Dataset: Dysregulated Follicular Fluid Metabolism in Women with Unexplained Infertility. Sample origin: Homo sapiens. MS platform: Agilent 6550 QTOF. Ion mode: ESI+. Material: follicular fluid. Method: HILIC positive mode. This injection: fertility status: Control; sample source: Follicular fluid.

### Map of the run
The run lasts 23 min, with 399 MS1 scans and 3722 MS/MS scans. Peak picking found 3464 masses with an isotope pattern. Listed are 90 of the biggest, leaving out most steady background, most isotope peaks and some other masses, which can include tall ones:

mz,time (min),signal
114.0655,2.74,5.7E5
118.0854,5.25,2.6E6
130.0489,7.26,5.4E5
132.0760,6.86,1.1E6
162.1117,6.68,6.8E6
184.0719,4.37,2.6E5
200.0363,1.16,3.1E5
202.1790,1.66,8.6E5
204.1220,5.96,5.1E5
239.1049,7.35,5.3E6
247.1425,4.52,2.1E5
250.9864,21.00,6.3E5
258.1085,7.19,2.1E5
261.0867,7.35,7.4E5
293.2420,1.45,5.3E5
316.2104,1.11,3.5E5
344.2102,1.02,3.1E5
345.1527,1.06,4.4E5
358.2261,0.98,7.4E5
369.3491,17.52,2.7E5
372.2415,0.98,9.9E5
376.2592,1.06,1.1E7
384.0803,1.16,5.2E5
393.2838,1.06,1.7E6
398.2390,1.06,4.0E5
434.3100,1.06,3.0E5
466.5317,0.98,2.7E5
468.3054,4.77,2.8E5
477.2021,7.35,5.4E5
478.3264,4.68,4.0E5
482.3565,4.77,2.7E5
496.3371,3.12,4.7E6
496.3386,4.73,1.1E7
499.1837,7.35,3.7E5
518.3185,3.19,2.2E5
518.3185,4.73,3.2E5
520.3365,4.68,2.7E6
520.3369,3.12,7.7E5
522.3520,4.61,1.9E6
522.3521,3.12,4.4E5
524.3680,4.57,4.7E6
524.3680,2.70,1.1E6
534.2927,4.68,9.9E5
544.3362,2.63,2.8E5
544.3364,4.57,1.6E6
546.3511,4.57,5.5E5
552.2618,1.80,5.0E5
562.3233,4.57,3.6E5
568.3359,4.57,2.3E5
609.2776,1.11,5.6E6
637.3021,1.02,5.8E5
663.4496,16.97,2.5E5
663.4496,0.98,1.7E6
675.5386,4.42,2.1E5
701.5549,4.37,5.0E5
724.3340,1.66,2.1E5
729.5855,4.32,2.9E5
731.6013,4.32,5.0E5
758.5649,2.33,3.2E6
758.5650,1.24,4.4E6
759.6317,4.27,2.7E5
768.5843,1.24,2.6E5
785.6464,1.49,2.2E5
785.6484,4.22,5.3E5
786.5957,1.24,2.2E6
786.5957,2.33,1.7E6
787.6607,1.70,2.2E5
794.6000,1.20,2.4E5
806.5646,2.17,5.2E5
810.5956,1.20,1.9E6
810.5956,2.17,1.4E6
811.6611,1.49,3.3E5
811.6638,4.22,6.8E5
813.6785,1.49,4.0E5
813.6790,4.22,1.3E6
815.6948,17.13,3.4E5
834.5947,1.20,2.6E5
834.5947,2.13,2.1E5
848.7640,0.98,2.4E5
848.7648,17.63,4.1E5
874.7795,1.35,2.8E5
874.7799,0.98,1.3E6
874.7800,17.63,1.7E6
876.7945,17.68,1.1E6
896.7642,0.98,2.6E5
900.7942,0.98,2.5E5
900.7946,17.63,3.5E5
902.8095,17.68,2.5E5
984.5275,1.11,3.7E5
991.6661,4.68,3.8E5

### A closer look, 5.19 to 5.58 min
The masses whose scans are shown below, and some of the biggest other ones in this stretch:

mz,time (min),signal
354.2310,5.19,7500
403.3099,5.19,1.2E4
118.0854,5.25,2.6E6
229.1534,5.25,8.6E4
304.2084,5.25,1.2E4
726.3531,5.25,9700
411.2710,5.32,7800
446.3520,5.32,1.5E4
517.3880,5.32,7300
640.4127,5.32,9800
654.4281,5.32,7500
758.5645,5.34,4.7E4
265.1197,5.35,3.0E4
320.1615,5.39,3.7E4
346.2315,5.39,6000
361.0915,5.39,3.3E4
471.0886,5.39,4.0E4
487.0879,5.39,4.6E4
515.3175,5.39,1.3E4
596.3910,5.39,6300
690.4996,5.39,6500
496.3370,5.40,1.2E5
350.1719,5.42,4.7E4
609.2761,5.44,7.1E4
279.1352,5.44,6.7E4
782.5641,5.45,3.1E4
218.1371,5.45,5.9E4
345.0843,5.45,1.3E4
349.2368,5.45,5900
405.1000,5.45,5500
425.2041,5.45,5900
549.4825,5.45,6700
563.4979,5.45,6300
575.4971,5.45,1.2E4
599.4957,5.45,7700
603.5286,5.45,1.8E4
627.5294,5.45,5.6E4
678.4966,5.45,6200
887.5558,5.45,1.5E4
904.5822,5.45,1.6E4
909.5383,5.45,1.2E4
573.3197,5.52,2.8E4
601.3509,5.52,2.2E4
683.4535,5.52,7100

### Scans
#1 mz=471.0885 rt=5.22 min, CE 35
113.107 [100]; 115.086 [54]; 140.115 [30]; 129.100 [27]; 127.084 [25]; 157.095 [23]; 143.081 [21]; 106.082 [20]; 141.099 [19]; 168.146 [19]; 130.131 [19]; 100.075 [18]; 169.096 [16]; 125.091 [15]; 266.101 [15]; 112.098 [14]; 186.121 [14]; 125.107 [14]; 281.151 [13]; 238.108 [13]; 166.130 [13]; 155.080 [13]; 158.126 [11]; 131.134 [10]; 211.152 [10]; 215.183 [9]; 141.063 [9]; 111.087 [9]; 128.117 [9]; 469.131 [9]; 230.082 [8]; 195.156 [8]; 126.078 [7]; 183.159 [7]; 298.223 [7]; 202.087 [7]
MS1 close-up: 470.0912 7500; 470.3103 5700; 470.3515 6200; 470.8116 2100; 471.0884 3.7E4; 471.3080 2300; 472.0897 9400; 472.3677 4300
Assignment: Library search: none. No formula scored well. Small ions: 169.096 C8H13N2O2+, 155.080 C7H11N2O2+, 128.117 C6H14N3+, 115.086 C5H11N2O+, 113.107 C6H13N2+, 100.075 C5H10NO+.

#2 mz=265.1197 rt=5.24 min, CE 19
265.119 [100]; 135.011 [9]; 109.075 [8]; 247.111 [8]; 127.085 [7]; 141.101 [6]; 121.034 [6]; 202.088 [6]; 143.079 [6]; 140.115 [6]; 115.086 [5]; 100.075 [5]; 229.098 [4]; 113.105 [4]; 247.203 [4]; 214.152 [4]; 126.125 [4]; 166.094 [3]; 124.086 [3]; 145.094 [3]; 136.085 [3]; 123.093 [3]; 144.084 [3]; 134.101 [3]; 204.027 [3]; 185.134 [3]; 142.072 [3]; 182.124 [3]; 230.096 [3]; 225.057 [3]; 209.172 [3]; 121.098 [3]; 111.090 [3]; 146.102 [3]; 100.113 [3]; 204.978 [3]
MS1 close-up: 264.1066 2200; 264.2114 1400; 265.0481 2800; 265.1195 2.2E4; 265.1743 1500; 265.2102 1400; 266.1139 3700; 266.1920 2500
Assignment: Ion formula C18H17O2+; adduct and structure open. A better scan would help confirm this.

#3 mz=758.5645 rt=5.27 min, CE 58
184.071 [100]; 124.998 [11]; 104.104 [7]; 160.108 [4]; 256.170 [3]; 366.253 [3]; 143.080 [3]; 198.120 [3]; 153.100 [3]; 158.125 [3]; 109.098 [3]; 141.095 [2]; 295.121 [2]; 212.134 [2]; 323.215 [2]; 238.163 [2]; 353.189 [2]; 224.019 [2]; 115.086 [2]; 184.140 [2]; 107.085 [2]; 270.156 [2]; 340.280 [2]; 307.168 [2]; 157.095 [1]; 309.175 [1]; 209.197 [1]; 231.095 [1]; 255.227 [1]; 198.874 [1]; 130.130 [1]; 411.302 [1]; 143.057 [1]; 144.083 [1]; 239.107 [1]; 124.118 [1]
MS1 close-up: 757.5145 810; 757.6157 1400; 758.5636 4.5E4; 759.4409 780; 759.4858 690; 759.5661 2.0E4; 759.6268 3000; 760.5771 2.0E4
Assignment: Level 3: PC 34:2 | C42H80NO8P | [M+H]+. Sum composition; the individual chains are not resolved.
Peak formulas, by exact mass:
184.071 C5H15NO4P+
124.998 C2H6O4P+

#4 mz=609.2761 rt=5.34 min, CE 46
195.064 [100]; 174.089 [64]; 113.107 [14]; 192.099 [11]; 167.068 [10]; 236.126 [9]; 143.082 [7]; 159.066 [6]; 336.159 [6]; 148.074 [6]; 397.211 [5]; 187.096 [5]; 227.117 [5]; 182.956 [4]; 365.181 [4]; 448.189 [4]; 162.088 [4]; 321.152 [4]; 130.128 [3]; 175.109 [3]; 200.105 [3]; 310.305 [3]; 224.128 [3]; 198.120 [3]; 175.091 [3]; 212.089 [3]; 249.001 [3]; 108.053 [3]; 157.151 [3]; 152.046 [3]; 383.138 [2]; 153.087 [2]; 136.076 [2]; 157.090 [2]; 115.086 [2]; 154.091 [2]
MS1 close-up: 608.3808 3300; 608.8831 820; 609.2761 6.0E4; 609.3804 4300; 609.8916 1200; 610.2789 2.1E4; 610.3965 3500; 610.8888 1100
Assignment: Reserpine, COC(=O)C1C2CC3c4[nH]c5cc(OC)ccc5c4CCN3CC2CC(OC(=O)c2cc(OC)c(OC)c(OC)c2)C1OC or a close isomer (C33H40N2O9, [M+H]+). Confidence 0.96. Class: Corynanthean-type alkaloids.
Peak formulas, by exact mass:
236.126 C13H18NO3+
195.064 C10H11O4+
174.089 C11H12NO+
148.074 C9H10NO+
Chance of each structure for C33H40N2O9 [M+H]+:
Reserpine, COC(=O)C1C2CC3c4[nH]c5cc(OC)ccc5c4CCN3CC2CC(OC(=O)c2cc(OC)c(OC)c(OC)c2)C1OC (0.44)
Methoserpidine, COC(=O)C1C2CC3c4[nH]c5ccc(OC)cc5c4CCN3CC2CC(OC(=O)c2cc(OC)c(OC)c(OC)c2)C1OC (0.09)
not listed (0.47)

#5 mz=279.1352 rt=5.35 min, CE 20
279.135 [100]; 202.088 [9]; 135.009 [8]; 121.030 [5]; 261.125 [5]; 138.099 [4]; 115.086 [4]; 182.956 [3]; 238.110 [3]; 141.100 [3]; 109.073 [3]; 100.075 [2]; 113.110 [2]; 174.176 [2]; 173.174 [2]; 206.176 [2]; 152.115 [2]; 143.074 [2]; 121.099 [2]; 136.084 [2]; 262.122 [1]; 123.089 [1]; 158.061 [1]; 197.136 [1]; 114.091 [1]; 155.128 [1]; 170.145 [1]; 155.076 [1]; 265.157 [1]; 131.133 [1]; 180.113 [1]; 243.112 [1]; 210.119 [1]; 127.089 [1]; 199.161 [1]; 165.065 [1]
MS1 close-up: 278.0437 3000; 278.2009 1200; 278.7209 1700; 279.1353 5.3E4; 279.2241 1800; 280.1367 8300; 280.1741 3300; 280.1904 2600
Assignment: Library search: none. No formula scored well. Losses from the precursor: H2O to 261.125. Small ions: 115.086 C5H11N2O+, 114.091 C6H12NO+.

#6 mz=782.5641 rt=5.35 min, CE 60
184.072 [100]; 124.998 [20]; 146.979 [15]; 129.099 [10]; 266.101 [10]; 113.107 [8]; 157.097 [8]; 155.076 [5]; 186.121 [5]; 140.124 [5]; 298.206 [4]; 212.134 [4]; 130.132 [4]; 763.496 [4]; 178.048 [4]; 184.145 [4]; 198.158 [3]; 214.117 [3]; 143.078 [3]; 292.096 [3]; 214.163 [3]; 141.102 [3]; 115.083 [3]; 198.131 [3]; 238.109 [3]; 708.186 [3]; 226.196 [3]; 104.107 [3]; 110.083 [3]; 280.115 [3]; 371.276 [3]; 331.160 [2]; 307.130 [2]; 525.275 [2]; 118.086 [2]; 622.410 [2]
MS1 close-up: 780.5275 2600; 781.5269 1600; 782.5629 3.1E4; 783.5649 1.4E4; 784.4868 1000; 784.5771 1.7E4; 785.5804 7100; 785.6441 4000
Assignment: Likely the lipid PC 36:4 (C44H80NO8P, [M+H]+). Confidence 0.89.
Peak formulas, by exact mass:
266.101 C13H16NO5+
184.072 C5H15NO4P+

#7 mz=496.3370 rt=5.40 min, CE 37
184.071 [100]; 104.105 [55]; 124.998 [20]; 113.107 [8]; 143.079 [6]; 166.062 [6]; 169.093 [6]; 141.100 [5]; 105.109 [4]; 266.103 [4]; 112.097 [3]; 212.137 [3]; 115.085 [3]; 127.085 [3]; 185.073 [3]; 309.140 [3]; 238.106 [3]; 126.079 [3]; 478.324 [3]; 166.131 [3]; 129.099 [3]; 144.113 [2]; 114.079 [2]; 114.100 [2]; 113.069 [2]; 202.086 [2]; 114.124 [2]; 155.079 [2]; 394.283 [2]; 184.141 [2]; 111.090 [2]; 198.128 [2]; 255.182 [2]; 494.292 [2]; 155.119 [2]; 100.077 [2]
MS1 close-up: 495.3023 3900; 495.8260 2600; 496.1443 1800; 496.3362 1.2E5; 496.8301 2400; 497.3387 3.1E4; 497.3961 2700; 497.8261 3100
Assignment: lysophosphatidylcholine; LPC 16:0; C24H50NO7P; [M+H]+. The spectrum gives chain length, not branching or attachment site.
Peak formulas, by exact mass:
184.071 C5H15NO4P+
166.062 C5H13NO3P+
124.998 C2H6O4P+
104.105 C5H14NO+

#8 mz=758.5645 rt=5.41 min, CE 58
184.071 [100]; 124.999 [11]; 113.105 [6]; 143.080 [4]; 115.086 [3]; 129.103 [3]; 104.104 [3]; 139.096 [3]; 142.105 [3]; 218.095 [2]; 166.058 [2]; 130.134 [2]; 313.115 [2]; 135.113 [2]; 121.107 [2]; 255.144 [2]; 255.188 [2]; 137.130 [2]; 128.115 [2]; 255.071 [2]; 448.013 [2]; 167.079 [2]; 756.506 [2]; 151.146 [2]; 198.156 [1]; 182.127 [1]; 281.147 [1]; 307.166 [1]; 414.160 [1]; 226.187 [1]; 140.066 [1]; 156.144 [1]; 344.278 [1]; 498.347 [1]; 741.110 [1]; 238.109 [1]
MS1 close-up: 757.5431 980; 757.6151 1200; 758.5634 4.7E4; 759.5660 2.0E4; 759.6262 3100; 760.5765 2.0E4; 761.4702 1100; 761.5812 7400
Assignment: Fragments are those of a phosphatidylcholine. Mass fits PC 34:2, C42H80NO8P, as [M+H]+. Only the total of carbons and double bonds is known.
Peak formulas, by exact mass:
184.071 C5H15NO4P+
124.999 C2H6O4P+

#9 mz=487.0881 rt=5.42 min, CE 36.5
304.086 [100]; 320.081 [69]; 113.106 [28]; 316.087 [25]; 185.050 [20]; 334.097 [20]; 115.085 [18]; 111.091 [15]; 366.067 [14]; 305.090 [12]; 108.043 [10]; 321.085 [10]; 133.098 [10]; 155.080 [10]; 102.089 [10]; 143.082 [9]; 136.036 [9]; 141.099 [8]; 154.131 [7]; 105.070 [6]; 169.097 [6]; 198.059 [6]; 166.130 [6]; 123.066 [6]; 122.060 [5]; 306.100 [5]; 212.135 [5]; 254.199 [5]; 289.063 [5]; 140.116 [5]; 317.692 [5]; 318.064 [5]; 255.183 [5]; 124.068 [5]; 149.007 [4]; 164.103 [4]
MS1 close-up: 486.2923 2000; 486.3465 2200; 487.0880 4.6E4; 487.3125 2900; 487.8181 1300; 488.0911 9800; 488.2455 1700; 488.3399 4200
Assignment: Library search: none. No formula scored well. Small ions: 155.080 C7H11N2O2+, 123.066 C5H7N4+, 113.106 C6H13N2+, 111.091 C6H11N2+.

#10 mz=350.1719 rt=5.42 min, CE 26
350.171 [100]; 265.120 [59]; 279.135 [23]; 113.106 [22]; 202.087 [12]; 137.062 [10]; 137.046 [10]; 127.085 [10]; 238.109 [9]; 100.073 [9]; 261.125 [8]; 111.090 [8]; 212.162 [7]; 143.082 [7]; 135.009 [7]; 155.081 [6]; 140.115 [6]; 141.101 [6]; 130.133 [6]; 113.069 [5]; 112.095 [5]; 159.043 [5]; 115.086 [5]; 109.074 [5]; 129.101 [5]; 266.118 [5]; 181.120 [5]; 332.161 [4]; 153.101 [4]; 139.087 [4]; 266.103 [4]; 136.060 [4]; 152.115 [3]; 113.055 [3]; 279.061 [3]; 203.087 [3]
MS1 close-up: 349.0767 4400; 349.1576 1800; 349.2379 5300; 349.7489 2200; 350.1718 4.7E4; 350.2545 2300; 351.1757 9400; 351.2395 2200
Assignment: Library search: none. Tentative formulas, best first: C14H28N3O5S+ 0.15. Small ions: 153.101 C8H13N2O+, 141.101 C7H13N2O+, 130.133 C6H16N3+, 129.101 C6H13N2O+, 115.086 C5H11N2O+, 113.106 C6H13N2+, 111.090 C6H11N2+.

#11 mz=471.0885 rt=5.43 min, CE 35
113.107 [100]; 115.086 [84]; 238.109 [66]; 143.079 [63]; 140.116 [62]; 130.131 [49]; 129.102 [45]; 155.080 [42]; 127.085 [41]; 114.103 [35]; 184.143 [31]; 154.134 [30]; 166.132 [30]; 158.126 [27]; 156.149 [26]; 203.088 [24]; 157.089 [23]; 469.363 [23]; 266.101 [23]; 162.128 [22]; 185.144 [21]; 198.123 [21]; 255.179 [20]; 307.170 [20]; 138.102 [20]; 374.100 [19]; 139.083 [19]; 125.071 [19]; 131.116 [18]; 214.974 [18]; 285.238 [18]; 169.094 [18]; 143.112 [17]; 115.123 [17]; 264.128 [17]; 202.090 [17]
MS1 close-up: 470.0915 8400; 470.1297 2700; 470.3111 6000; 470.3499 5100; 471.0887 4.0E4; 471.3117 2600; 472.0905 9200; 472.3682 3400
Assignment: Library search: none. No formula scored well. Small ions: 166.132 C9H16N3+, 156.149 C8H18N3+, 138.102 C7H12N3+, 131.116 C6H15N2O+, 129.102 C6H13N2O+, 127.085 C6H11N2O+, 115.086 C5H11N2O+, 113.107 C6H13N2+.

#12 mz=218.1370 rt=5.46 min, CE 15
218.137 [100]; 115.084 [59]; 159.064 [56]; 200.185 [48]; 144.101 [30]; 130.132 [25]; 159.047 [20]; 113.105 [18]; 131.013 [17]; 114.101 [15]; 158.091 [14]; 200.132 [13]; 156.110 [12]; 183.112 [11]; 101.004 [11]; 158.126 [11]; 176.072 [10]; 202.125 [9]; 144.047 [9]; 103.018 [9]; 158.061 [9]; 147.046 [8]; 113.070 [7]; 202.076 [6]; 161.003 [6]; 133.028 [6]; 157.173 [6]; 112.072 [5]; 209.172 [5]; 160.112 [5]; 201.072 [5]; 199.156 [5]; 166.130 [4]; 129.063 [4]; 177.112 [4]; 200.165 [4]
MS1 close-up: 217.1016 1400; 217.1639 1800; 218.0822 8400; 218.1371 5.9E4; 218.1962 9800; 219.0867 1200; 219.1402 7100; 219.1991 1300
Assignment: Best ion formula, uncertain: C10H20NO4+.

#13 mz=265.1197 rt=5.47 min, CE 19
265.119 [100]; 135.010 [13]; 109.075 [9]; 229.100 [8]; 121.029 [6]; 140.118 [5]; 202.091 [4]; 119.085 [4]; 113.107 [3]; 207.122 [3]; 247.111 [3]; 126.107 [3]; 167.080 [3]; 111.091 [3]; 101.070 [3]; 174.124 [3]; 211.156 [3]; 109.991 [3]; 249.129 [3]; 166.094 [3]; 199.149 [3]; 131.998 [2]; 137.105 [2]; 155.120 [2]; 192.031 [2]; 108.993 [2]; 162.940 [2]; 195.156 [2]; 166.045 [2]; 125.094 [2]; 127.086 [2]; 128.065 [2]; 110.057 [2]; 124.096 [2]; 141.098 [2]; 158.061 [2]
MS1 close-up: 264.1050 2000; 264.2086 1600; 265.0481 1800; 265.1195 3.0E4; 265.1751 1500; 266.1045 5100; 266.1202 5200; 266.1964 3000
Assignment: Best ion formula, uncertain: C18H17O2+. A better scan would help confirm this.

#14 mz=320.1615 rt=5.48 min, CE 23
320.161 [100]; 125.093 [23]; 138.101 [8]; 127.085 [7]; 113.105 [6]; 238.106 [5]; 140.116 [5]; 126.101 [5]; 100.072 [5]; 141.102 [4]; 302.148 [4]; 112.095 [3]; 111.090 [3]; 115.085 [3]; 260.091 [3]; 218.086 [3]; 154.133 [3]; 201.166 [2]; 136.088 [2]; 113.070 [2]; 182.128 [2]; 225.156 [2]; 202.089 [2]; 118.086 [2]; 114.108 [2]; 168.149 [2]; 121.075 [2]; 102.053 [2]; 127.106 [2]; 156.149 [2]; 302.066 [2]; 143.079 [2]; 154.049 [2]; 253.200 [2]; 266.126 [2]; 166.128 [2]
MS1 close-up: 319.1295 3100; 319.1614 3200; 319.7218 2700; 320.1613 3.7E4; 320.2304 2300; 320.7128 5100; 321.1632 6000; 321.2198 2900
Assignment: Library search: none. No formula scored well. Small ions: 154.133 C8H16N3+, 154.049 C7H8NO3+, 121.075 C7H9N2+, 115.085 C5H11N2O+, 113.070 C5H9N2O+.

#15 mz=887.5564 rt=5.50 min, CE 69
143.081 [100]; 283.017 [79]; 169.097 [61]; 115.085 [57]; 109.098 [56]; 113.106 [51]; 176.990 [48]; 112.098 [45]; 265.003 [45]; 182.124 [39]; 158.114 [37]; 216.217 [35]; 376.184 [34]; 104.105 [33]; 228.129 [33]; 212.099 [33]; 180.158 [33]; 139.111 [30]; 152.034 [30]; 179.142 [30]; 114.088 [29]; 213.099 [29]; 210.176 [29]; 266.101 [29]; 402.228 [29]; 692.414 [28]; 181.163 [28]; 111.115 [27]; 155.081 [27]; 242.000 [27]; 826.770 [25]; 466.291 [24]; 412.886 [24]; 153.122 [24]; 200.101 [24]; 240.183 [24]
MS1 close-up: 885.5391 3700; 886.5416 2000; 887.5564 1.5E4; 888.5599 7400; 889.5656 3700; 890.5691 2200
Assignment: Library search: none. No formula scored well. Small ions: 155.081 C7H11N2O2+, 115.085 C5H11N2O+.

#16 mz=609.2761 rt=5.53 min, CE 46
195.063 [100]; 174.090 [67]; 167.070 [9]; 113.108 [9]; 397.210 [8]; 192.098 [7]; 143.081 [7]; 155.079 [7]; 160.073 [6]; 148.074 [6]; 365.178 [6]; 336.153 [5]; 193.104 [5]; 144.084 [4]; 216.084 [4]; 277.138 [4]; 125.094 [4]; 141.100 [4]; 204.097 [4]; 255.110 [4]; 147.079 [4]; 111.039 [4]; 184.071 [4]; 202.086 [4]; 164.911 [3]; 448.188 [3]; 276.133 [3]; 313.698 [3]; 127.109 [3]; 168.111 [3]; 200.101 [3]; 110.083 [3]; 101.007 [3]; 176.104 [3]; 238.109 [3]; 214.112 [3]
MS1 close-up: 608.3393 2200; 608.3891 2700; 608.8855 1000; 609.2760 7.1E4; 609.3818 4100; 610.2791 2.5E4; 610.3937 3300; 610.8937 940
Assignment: Reserpine, COC(=O)C1C2CC3c4[nH]c5cc(OC)ccc5c4CCN3CC2CC(OC(=O)c2cc(OC)c(OC)c(OC)c2)C1OC or a close isomer (C33H40N2O9, [M+H]+). Confidence 0.94. Class: Corynanthean-type alkaloids.
Peak formulas, by exact mass:
365.178 C16H29O9+
255.110 C15H15N2O2+
195.063 C10H11O4+
174.090 C11H12NO+
148.074 C9H10NO+
147.079 C10H11O+
Chance of each structure for C33H40N2O9 [M+H]+:
Reserpine, COC(=O)C1C2CC3c4[nH]c5cc(OC)ccc5c4CCN3CC2CC(OC(=O)c2cc(OC)c(OC)c(OC)c2)C1OC (0.44)
Methoserpidine, COC(=O)C1C2CC3c4[nH]c5ccc(OC)cc5c4CCN3CC2CC(OC(=O)c2cc(OC)c(OC)c(OC)c2)C1OC (0.09)
not listed (0.47)

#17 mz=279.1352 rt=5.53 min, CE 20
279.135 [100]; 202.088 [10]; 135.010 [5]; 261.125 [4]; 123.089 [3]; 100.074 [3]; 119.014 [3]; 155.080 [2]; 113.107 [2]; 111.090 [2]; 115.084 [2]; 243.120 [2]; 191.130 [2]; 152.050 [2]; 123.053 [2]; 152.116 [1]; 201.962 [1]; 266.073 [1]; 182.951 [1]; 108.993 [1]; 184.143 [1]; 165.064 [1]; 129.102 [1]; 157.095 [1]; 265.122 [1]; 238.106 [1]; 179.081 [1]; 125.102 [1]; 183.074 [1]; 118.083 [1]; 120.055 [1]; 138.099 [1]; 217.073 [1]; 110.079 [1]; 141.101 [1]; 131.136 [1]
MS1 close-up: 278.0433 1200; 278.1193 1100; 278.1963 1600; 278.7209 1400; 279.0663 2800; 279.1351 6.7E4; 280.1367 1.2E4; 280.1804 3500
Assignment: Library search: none. No formula scored well. Losses from the precursor: H2O to 261.125. Small ions: 141.101 C7H13N2O+, 120.055 C6H6N3+.

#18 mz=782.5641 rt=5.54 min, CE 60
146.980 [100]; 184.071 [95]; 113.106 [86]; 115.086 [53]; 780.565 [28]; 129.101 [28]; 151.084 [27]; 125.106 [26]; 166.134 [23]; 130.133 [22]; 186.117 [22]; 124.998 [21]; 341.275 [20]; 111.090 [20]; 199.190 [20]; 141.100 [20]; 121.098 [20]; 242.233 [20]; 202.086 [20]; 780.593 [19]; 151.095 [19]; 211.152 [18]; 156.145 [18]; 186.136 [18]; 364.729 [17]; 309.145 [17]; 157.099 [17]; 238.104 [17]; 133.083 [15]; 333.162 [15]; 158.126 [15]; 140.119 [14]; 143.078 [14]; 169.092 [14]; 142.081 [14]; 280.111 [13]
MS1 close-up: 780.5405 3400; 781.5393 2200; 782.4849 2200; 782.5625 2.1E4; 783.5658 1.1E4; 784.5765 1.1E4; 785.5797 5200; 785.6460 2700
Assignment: Ion formula C44H81NO8P+; adduct and structure open. A better scan would help confirm this.

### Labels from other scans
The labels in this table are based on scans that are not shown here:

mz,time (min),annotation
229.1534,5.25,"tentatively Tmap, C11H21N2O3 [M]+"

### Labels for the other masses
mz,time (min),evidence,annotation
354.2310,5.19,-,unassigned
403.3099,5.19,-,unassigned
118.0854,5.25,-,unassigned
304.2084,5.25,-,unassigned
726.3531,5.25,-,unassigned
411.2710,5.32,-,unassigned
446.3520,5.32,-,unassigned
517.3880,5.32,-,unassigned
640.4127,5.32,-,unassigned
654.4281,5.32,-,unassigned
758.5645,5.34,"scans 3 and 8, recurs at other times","PC 34:2, C42H80NO8P [M+H]+ (perhaps background, or a peak's tail)"
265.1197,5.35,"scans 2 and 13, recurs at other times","probably C18H17O2+ (perhaps background, or a peak's tail)"
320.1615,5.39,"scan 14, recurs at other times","unassigned (perhaps background, or a peak's tail)"
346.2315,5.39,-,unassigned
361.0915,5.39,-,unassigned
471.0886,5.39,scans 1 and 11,unassigned
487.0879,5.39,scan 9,unassigned
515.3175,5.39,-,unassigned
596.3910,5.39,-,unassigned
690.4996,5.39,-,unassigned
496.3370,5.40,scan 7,"LPC 16:0, C24H50NO7P [M+H]+"
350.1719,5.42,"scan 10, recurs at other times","unassigned (perhaps background, or a peak's tail)"
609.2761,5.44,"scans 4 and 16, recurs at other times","Reserpine or an isomer, C33H40N2O9 [M+H]+, often an added standard (perhaps background, or a peak's tail)"
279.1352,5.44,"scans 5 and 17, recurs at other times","unassigned (perhaps background, or a peak's tail)"
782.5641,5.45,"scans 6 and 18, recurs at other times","likely PC 36:4, C44H80NO8P [M+H]+ (perhaps background, or a peak's tail)"
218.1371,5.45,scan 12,tentatively C10H20NO4+
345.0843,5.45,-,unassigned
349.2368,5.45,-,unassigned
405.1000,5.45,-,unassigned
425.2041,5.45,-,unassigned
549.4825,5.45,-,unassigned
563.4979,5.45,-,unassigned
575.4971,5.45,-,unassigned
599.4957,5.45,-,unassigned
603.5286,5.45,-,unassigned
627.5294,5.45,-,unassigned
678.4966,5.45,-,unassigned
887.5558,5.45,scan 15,unassigned
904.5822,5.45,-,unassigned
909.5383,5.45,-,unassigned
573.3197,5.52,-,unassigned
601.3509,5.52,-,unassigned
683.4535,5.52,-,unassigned